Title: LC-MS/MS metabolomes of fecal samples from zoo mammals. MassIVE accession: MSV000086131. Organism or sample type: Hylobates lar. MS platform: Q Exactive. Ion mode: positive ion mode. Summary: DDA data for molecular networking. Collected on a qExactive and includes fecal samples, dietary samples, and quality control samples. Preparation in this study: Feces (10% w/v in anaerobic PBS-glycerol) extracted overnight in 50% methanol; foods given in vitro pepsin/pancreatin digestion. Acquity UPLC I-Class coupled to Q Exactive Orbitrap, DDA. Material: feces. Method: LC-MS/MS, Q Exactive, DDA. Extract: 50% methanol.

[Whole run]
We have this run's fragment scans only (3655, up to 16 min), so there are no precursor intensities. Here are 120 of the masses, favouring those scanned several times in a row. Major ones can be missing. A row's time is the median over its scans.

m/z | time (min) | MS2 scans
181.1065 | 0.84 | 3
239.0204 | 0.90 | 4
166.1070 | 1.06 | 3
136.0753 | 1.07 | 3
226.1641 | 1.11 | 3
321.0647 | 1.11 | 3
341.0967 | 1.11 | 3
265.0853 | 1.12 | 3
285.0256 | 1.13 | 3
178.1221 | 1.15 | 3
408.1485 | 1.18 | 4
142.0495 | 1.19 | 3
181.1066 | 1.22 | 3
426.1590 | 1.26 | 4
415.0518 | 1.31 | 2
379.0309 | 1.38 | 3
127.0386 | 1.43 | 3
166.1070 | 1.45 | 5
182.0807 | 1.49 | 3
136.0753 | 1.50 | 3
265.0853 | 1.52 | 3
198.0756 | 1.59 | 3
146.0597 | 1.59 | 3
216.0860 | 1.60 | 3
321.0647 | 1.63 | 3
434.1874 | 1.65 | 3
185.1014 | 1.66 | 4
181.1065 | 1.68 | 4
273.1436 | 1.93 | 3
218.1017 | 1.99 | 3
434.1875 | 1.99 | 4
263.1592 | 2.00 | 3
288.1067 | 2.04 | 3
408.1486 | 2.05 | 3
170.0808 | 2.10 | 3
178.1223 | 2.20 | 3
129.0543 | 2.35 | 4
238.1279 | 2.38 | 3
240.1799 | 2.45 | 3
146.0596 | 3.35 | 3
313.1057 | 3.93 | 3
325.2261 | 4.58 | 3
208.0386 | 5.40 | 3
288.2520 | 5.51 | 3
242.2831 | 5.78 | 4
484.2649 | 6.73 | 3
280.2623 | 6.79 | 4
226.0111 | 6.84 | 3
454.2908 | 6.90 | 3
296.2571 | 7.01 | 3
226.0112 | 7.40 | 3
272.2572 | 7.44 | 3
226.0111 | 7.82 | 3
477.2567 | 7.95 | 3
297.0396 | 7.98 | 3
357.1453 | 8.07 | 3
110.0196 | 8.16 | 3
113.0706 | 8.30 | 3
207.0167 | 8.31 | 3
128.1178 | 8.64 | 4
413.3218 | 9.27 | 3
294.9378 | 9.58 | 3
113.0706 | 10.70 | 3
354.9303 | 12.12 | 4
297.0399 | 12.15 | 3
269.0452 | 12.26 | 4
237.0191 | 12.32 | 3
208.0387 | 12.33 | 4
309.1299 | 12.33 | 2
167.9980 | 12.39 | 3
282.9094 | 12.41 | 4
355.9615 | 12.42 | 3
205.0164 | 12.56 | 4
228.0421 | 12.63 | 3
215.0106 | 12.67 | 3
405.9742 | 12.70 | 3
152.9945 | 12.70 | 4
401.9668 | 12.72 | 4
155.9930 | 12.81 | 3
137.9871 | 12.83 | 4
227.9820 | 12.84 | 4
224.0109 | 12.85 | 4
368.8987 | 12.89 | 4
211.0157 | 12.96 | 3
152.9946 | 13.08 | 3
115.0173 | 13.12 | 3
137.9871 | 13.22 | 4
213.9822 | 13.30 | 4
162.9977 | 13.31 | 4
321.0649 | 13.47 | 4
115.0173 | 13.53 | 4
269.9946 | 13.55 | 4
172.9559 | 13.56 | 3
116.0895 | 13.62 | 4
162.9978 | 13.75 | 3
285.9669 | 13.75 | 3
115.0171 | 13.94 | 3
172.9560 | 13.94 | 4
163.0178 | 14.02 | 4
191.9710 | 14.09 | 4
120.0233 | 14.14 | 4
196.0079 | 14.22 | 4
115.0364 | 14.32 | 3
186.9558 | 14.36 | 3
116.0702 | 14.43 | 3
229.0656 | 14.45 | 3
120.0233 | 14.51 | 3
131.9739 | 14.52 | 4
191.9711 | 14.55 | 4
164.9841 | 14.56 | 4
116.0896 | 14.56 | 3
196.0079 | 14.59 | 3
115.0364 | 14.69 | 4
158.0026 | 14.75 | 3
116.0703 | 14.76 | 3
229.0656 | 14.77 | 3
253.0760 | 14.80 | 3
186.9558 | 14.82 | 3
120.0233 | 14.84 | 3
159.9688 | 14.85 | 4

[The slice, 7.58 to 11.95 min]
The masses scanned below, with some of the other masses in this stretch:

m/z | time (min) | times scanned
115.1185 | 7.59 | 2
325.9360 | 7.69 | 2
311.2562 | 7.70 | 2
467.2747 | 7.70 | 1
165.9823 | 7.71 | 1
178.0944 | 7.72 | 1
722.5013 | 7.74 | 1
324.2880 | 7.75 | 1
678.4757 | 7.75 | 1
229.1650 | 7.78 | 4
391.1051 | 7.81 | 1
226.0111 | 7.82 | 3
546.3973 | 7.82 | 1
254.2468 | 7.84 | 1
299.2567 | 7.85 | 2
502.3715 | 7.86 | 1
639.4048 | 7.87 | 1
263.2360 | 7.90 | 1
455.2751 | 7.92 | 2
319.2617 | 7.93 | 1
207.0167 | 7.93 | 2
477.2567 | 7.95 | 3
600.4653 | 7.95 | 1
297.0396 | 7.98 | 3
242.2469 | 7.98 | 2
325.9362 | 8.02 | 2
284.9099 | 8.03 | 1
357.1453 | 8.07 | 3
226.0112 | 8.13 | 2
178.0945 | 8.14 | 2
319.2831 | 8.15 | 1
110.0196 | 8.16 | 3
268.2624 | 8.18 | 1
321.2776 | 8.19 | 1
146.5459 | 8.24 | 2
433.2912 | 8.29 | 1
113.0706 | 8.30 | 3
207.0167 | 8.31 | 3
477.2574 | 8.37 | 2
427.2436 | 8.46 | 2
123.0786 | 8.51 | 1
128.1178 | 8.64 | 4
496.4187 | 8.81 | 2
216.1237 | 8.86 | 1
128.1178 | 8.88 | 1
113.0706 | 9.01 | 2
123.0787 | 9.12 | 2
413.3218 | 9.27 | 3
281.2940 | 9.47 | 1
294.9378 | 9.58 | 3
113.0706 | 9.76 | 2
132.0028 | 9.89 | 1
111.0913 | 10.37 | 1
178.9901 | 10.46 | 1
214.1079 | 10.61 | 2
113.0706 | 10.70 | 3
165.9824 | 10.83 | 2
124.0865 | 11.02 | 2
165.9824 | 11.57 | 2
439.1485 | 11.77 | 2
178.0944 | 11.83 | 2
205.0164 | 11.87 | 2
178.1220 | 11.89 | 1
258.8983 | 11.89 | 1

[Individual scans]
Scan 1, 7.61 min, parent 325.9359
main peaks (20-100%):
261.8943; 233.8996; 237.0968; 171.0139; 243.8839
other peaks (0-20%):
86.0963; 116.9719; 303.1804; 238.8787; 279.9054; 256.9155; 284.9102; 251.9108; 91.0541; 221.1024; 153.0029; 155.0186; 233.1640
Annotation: Likely inorganic or metal-containing ion. A better scan would help confirm this.

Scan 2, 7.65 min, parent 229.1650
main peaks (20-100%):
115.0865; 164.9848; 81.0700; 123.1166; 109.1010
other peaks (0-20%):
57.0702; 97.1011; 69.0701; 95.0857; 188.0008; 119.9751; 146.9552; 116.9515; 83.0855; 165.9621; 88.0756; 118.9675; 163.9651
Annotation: Composition C10H21N4O2+; not identified further. A better scan would help confirm this.
Peaks: 57.0702 C4H9+ | 69.0701 C5H9+ | 81.0700 C6H9+ | 83.0855 C6H11+ | 88.0756 C4H10NO+ | 95.0857 C7H11+ | 97.1011 C7H13+ | 109.1010 C8H13+ | 115.0865 C5H11N2O+

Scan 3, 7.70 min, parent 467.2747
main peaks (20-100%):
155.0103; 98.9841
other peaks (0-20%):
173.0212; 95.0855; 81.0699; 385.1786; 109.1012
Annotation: Likely formula C22H43O8P ([M+H]+, ion C22H44O8P+). Class: Glycerophospholipids.
Peaks: 81.0699 C6H9+ | 95.0855 C7H11+ | 98.9841 H4O4P+ | 109.1012 C8H13+ | 155.0103 C3H8O5P+ | 173.0212 C3H10O6P+

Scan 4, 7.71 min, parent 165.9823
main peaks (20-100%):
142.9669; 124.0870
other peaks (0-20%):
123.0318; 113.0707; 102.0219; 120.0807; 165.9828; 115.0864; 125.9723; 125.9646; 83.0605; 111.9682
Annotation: Likely inorganic or metal-containing ion. A better scan would help confirm this.

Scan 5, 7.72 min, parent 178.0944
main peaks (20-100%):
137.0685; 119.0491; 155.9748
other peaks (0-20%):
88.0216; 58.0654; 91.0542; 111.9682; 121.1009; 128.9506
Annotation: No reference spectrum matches. No formula scored well. Small ions: 58.0654 C3H8N+.

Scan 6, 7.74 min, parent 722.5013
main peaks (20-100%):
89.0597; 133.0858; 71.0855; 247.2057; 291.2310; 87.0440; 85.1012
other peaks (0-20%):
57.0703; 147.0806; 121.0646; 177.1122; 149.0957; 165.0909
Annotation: [M+NH4]+ of C37H68O12; a weak lead is CCCCCCCCCc1ccc(OCCOCCOCCOCCOCCOCCOCCOCCOCCOCCOCCO)cc1 or something close to it. Class: Phenol ethers.
Candidates for C37H68O12 [M+NH4]+, with the chance of each: CCCCCCCCCc1ccc(OCCOCCOCCOCCOCCOCCOCCOCCOCCOCCOCCO)cc1 0.37 | CCCCCCC(C)(C)c1ccc(OCCOCCOCCOCCOCCOCCOCCOCCOCCOCCOCCO)cc1 0.11 | CCC(C)CCC(CC)c1ccc(OCCOCCOCCOCCOCCOCCOCCOCCOCCOCCOCCO)cc1 0.06 | none of these 0.46
Peaks: 57.0703 C4H9+ | 71.0855 C5H11+ | 85.1012 C6H13+ | 87.0440 C4H7O2+ | 89.0597 C4H9O2+ | 121.0646 C8H9O+ | 133.0858 C6H13O3+ | 147.0806 C10H11O+ | 149.0957 C10H13O+ | 165.0909 C10H13O2+ | 177.1122 C8H17O4+ | 247.2057 C17H27O+ | 291.2310 C19H31O2+

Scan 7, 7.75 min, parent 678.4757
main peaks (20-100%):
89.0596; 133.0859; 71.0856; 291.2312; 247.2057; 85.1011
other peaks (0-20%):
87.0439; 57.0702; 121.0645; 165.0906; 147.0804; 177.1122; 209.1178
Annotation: Likely formula C35H64O11 ([M+NH4]+, ion C35H68NO11+). Class: Phenol ethers.
Candidates for C35H64O11 [M+NH4]+, with the chance of each: CCCCCCCCCc1ccc(OCCOCCOCCOCCOCCOCCOCCOCCOCCOCCO)cc1 0.29 | CCCCCCC(C)(C)c1ccc(OCCOCCOCCOCCOCCOCCOCCOCCOCCOCCO)cc1 0.14 | CC(C)C(C)CC(C)(C)c1ccc(OCCOCCOCCOCCOCCOCCOCCOCCOCCOCCO)cc1 0.06 | CC(C)CCCCCCc1ccc(OCCOCCOCCOCCOCCOCCOCCOCCOCCOCCO)cc1 0.03 | none of these 0.48
Peaks: 57.0702 C4H9+ | 71.0856 C5H11+ | 85.1011 C6H13+ | 87.0439 C4H7O2+ | 89.0596 C4H9O2+ | 121.0645 C8H9O+ | 133.0859 C6H13O3+ | 147.0804 C10H11O+ | 165.0906 C10H13O2+ | 177.1122 C8H17O4+ | 209.1178 C12H17O3+ | 247.2057 C17H27O+ | 291.2312 C19H31O2+

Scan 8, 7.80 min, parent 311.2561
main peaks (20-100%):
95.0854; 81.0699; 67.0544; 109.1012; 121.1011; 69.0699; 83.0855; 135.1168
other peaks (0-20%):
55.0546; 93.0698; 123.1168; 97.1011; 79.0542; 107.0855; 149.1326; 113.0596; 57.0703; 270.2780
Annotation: Composition C19H35O3+; not identified further. Class: Fatty Acyls.
Peaks: 55.0546 C4H7+ | 57.0703 C4H9+ | 67.0544 C5H7+ | 69.0699 C5H9+ | 79.0542 C6H7+ | 81.0699 C6H9+ | 83.0855 C6H11+ | 93.0698 C7H9+ | 95.0854 C7H11+ | 97.1011 C7H13+ | 107.0855 C8H11+ | 109.1012 C8H13+ | 113.0596 C6H9O2+ | 121.1011 C9H13+ | 123.1168 C9H15+ | 135.1168 C10H15+ | 149.1326 C11H17+

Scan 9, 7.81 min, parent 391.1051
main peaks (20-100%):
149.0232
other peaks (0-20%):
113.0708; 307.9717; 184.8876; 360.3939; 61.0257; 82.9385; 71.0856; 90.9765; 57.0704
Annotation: Composition C21H21NaO4P+; not identified further. Another ion of the same compound would help confirm this.

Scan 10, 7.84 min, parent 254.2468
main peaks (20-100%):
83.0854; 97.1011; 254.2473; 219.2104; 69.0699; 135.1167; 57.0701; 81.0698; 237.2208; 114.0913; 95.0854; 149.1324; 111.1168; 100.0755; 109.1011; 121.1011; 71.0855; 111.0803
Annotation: Likely formula C16H31NO ([M+H]+, ion C16H32NO+). Class: Fatty Acyls.
Peaks: 57.0701 C4H9+ | 69.0699 C5H9+ | 71.0855 C5H11+ | 81.0698 C6H9+ | 83.0854 C6H11+ | 95.0854 C7H11+ | 97.1011 C7H13+ | 100.0755 C5H10NO+ | 109.1011 C8H13+ | 111.0803 C7H11O+ | 111.1168 C8H15+ | 114.0913 C6H12NO+ | 121.1011 C9H13+ | 135.1167 C10H15+ | 219.2104 C16H27+ | 237.2208 C16H29O+ | 254.2473 C16H32NO+ (precursor)

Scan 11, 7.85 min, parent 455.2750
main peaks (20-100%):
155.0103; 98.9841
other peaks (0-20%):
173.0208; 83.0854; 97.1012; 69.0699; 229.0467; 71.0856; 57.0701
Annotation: Tentatively the lipid LPG O-15:1 (C21H43O8P, [M+H]+).
Peaks: 57.0701 C4H9+ | 69.0699 C5H9+ | 71.0856 C5H11+ | 83.0854 C6H11+ | 97.1012 C7H13+ | 98.9841 H4O4P+ | 155.0103 C3H8O5P+ | 173.0208 C3H10O6P+ | 229.0467 C6H14O7P+

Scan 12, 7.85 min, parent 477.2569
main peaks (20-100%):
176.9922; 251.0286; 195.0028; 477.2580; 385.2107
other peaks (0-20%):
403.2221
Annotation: Comes out with scan 11, and the two masses fit one molecule, C21H43O8P, as [M+H]+ there and [M+Na]+ here. Tentatively the lipid LPG O-15:1 (C21H43O8P, [M+Na]+).
Peaks: 176.9922 C3H7NaO5P+ | 195.0028 C3H9NaO6P+ | 251.0286 C6H13NaO7P+ | 385.2107 C18H35NaO5P+ | 403.2221 C18H37NaO6P+ | 477.2580 C21H43NaO8P+ (precursor)

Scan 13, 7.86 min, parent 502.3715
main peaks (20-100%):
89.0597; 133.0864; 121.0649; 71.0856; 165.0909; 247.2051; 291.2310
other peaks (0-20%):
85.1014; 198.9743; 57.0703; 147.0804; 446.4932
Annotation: [M+NH4]+ of C27H48O7; a weak lead is CCCCCCCCCc1ccc(OCCOCCOCCOCCOCCOCCO)cc1 or something close to it. Class: Phenol ethers.
Candidates for C27H48O7 [M+NH4]+, with the chance of each: CCCCCCCCCc1ccc(OCCOCCOCCOCCOCCOCCO)cc1 0.41 | CCCCCCC(C)(C)c1ccc(OCCOCCOCCOCCOCCOCCO)cc1 0.15 | CCCCCCCCCc1ccccc1OCCOCCOCCOCCOCCOCCO 0.05 | none of these 0.39
Peaks: 57.0703 C4H9+ | 71.0856 C5H11+ | 85.1014 C6H13+ | 121.0649 C8H9O+ | 147.0804 C10H11O+ | 165.0909 C10H13O2+ | 247.2051 C17H27O+

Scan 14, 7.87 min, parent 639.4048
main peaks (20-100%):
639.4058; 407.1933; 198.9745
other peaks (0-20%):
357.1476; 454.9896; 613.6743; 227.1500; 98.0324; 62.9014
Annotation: Composition C33H60NaO10+; not identified further. Another ion of the same compound would help confirm this.

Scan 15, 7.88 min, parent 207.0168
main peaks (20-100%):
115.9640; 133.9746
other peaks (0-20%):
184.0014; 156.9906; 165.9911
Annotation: Likely inorganic or metal-containing ion.

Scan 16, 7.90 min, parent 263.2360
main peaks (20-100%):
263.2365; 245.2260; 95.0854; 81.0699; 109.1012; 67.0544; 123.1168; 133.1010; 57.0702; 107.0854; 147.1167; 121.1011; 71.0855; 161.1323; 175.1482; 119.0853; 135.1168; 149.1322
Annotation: Composition C18H31O+; not identified further. Class: Fatty Acyls.
Peaks: 57.0702 C4H9+ | 67.0544 C5H7+ | 71.0855 C5H11+ | 81.0699 C6H9+ | 95.0854 C7H11+ | 107.0854 C8H11+ | 109.1012 C8H13+ | 119.0853 C9H11+ | 121.1011 C9H13+ | 123.1168 C9H15+ | 133.1010 C10H13+ | 135.1168 C10H15+ | 147.1167 C11H15+ | 149.1322 C11H17+ | 161.1323 C12H17+ | 175.1482 C13H19+ | 245.2260 C18H29+ | 263.2365 C18H31O+ (precursor)

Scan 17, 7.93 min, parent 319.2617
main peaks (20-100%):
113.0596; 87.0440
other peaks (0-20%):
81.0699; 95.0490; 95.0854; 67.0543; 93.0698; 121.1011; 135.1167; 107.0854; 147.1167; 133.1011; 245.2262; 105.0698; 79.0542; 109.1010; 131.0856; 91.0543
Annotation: Composition C21H35O2+; not identified further.
Peaks: 67.0543 C5H7+ | 79.0542 C6H7+ | 81.0699 C6H9+ | 87.0440 C4H7O2+ | 91.0543 C7H7+ | 93.0698 C7H9+ | 95.0490 C6H7O+ | 95.0854 C7H11+ | 105.0698 C8H9+ | 107.0854 C8H11+ | 109.1010 C8H13+ | 113.0596 C6H9O2+ | 121.1011 C9H13+ | 131.0856 C10H11+ | 133.1011 C10H13+ | 135.1167 C10H15+ | 147.1167 C11H15+ | 245.2262 C18H29+

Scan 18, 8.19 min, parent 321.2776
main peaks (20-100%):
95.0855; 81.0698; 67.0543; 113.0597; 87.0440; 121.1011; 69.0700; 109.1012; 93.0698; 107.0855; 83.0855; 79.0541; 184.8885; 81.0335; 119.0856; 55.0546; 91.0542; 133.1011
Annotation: Composition C21H37O2+; not identified further.
Peaks: 55.0546 C4H7+ | 67.0543 C5H7+ | 69.0700 C5H9+ | 79.0541 C6H7+ | 81.0335 C5H5O+ | 81.0698 C6H9+ | 83.0855 C6H11+ | 87.0440 C4H7O2+ | 91.0542 C7H7+ | 93.0698 C7H9+ | 95.0855 C7H11+ | 107.0855 C8H11+ | 109.1012 C8H13+ | 113.0597 C6H9O2+ | 119.0856 C9H11+ | 121.1011 C9H13+ | 133.1011 C10H13+

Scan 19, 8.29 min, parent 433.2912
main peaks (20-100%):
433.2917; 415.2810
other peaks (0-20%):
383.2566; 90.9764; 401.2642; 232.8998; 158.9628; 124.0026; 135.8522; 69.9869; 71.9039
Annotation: Ion formula probably C24H42NaO5+.
Candidates for C24H42O5 [M+Na]+, with the chance of each: CCCCCC(C)(O)C=CC1C(O)CC(O)C1CC=CCCCCCC(=O)OC 0.22 | none of these 0.78
Peaks: 415.2810 C24H40NaO4+ | 433.2917 C24H42NaO5+ (precursor)

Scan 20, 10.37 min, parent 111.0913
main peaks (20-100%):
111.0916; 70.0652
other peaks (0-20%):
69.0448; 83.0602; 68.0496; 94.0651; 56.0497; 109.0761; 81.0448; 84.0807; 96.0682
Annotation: Composition C6H11N2+; not identified further.
Peaks: 56.0497 C3H6N+ | 68.0496 C4H6N+ | 69.0448 C3H5N2+ | 70.0652 C4H8N+ | 81.0448 C4H5N2+ | 83.0602 C4H7N2+ | 84.0807 C5H10N+ | 94.0651 C6H8N+ | 111.0916 C6H11N2+ (precursor)

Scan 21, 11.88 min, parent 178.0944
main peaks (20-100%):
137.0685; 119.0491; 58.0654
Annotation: Ion formula probably C7H13N3NaO+. A better scan would help confirm this.
Peaks: 58.0654 C3H8N+ | 137.0685 C5H10N2NaO+

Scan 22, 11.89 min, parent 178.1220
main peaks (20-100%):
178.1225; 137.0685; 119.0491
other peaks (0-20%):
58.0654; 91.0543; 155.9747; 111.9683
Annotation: Likely formula C11H16NO ([M]+, ion C11H16NO+).

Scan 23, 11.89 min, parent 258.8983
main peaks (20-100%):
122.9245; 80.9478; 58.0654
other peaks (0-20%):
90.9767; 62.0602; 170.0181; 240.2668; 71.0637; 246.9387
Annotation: Likely inorganic or metal-containing ion.

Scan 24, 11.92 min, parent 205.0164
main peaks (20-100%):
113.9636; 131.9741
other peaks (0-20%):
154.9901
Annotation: Likely inorganic or metal-containing ion.

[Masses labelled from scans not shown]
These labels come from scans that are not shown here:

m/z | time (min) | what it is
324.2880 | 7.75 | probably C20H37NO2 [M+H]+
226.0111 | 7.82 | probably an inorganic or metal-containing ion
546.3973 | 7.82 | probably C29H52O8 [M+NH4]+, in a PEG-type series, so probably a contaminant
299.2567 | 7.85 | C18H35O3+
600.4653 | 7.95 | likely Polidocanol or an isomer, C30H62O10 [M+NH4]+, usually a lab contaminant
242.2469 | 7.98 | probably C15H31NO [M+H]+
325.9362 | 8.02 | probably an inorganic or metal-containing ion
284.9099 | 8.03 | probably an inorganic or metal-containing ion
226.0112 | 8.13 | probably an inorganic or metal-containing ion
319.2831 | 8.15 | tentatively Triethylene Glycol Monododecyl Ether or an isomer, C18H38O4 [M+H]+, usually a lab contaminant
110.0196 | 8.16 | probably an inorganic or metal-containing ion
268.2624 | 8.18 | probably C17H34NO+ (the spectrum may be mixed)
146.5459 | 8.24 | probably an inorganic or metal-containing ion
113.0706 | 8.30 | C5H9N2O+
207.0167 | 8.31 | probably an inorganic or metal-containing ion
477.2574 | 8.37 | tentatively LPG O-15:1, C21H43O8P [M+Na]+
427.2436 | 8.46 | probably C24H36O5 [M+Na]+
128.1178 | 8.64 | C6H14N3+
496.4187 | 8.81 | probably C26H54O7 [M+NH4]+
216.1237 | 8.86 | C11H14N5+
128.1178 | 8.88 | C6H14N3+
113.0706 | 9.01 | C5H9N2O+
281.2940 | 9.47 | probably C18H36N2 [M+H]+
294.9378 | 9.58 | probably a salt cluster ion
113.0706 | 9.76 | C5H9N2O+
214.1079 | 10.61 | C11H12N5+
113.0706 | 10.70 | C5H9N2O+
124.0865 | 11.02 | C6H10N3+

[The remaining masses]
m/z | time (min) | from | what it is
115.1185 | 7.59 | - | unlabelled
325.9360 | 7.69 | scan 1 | probably an inorganic or metal-containing ion
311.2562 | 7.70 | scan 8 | C19H35O3+
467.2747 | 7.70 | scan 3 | probably C22H43O8P [M+H]+
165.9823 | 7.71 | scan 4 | probably an inorganic or metal-containing ion
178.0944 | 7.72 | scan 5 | unlabelled
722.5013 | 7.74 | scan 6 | tentatively CCCCCCCCCc1ccc(OCCOCCOCCOCCOCCOCCOCCOCCOCCOCCOCCO)cc1 or an isomer, C37H68O12 [M+NH4]+, usually a lab contaminant
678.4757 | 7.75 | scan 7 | probably C35H64O11 [M+NH4]+, in a PEG-type series, so probably a contaminant
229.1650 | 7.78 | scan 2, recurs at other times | probably C10H21N4O2+ (perhaps background, or a peak's tail)
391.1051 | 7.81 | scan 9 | probably C21H21NaO4P+
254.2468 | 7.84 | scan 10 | probably C16H31NO [M+H]+
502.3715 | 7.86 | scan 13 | tentatively CCCCCCCCCc1ccc(OCCOCCOCCOCCOCCOCCO)cc1 or an isomer, C27H48O7 [M+NH4]+, usually a lab contaminant
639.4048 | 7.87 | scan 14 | probably C33H60NaO10+
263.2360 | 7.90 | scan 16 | C18H31O+
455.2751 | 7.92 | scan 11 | tentatively LPG O-15:1, C21H43O8P [M+H]+
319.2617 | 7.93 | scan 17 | C21H35O2+
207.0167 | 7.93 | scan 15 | probably an inorganic or metal-containing ion
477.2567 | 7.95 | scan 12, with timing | probably [M+Na]+ of the molecule that gives 455.2751 (tentatively LPG O-15:1)
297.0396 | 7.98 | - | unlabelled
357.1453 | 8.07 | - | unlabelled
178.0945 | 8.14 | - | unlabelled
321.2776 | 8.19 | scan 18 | C21H37O2+
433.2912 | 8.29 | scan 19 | tentatively C24H42NaO5+
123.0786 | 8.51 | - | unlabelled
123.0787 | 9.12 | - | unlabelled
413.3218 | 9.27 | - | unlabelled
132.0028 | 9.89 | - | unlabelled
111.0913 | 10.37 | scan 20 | C6H11N2+
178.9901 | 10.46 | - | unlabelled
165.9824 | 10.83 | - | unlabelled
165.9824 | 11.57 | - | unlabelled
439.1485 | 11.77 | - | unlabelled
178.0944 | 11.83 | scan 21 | tentatively C7H13N3NaO+
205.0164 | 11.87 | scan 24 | probably an inorganic or metal-containing ion
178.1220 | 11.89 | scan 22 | probably C11H16NO [M]+
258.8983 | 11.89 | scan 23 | probably an inorganic or metal-containing ion

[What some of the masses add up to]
- At 7.92 min, 2 masses probably come from one molecule, tentatively LPG O-15:1 (C21H43O8P): 455.2751 [M+H]+ and 477.2567 [M+Na]+.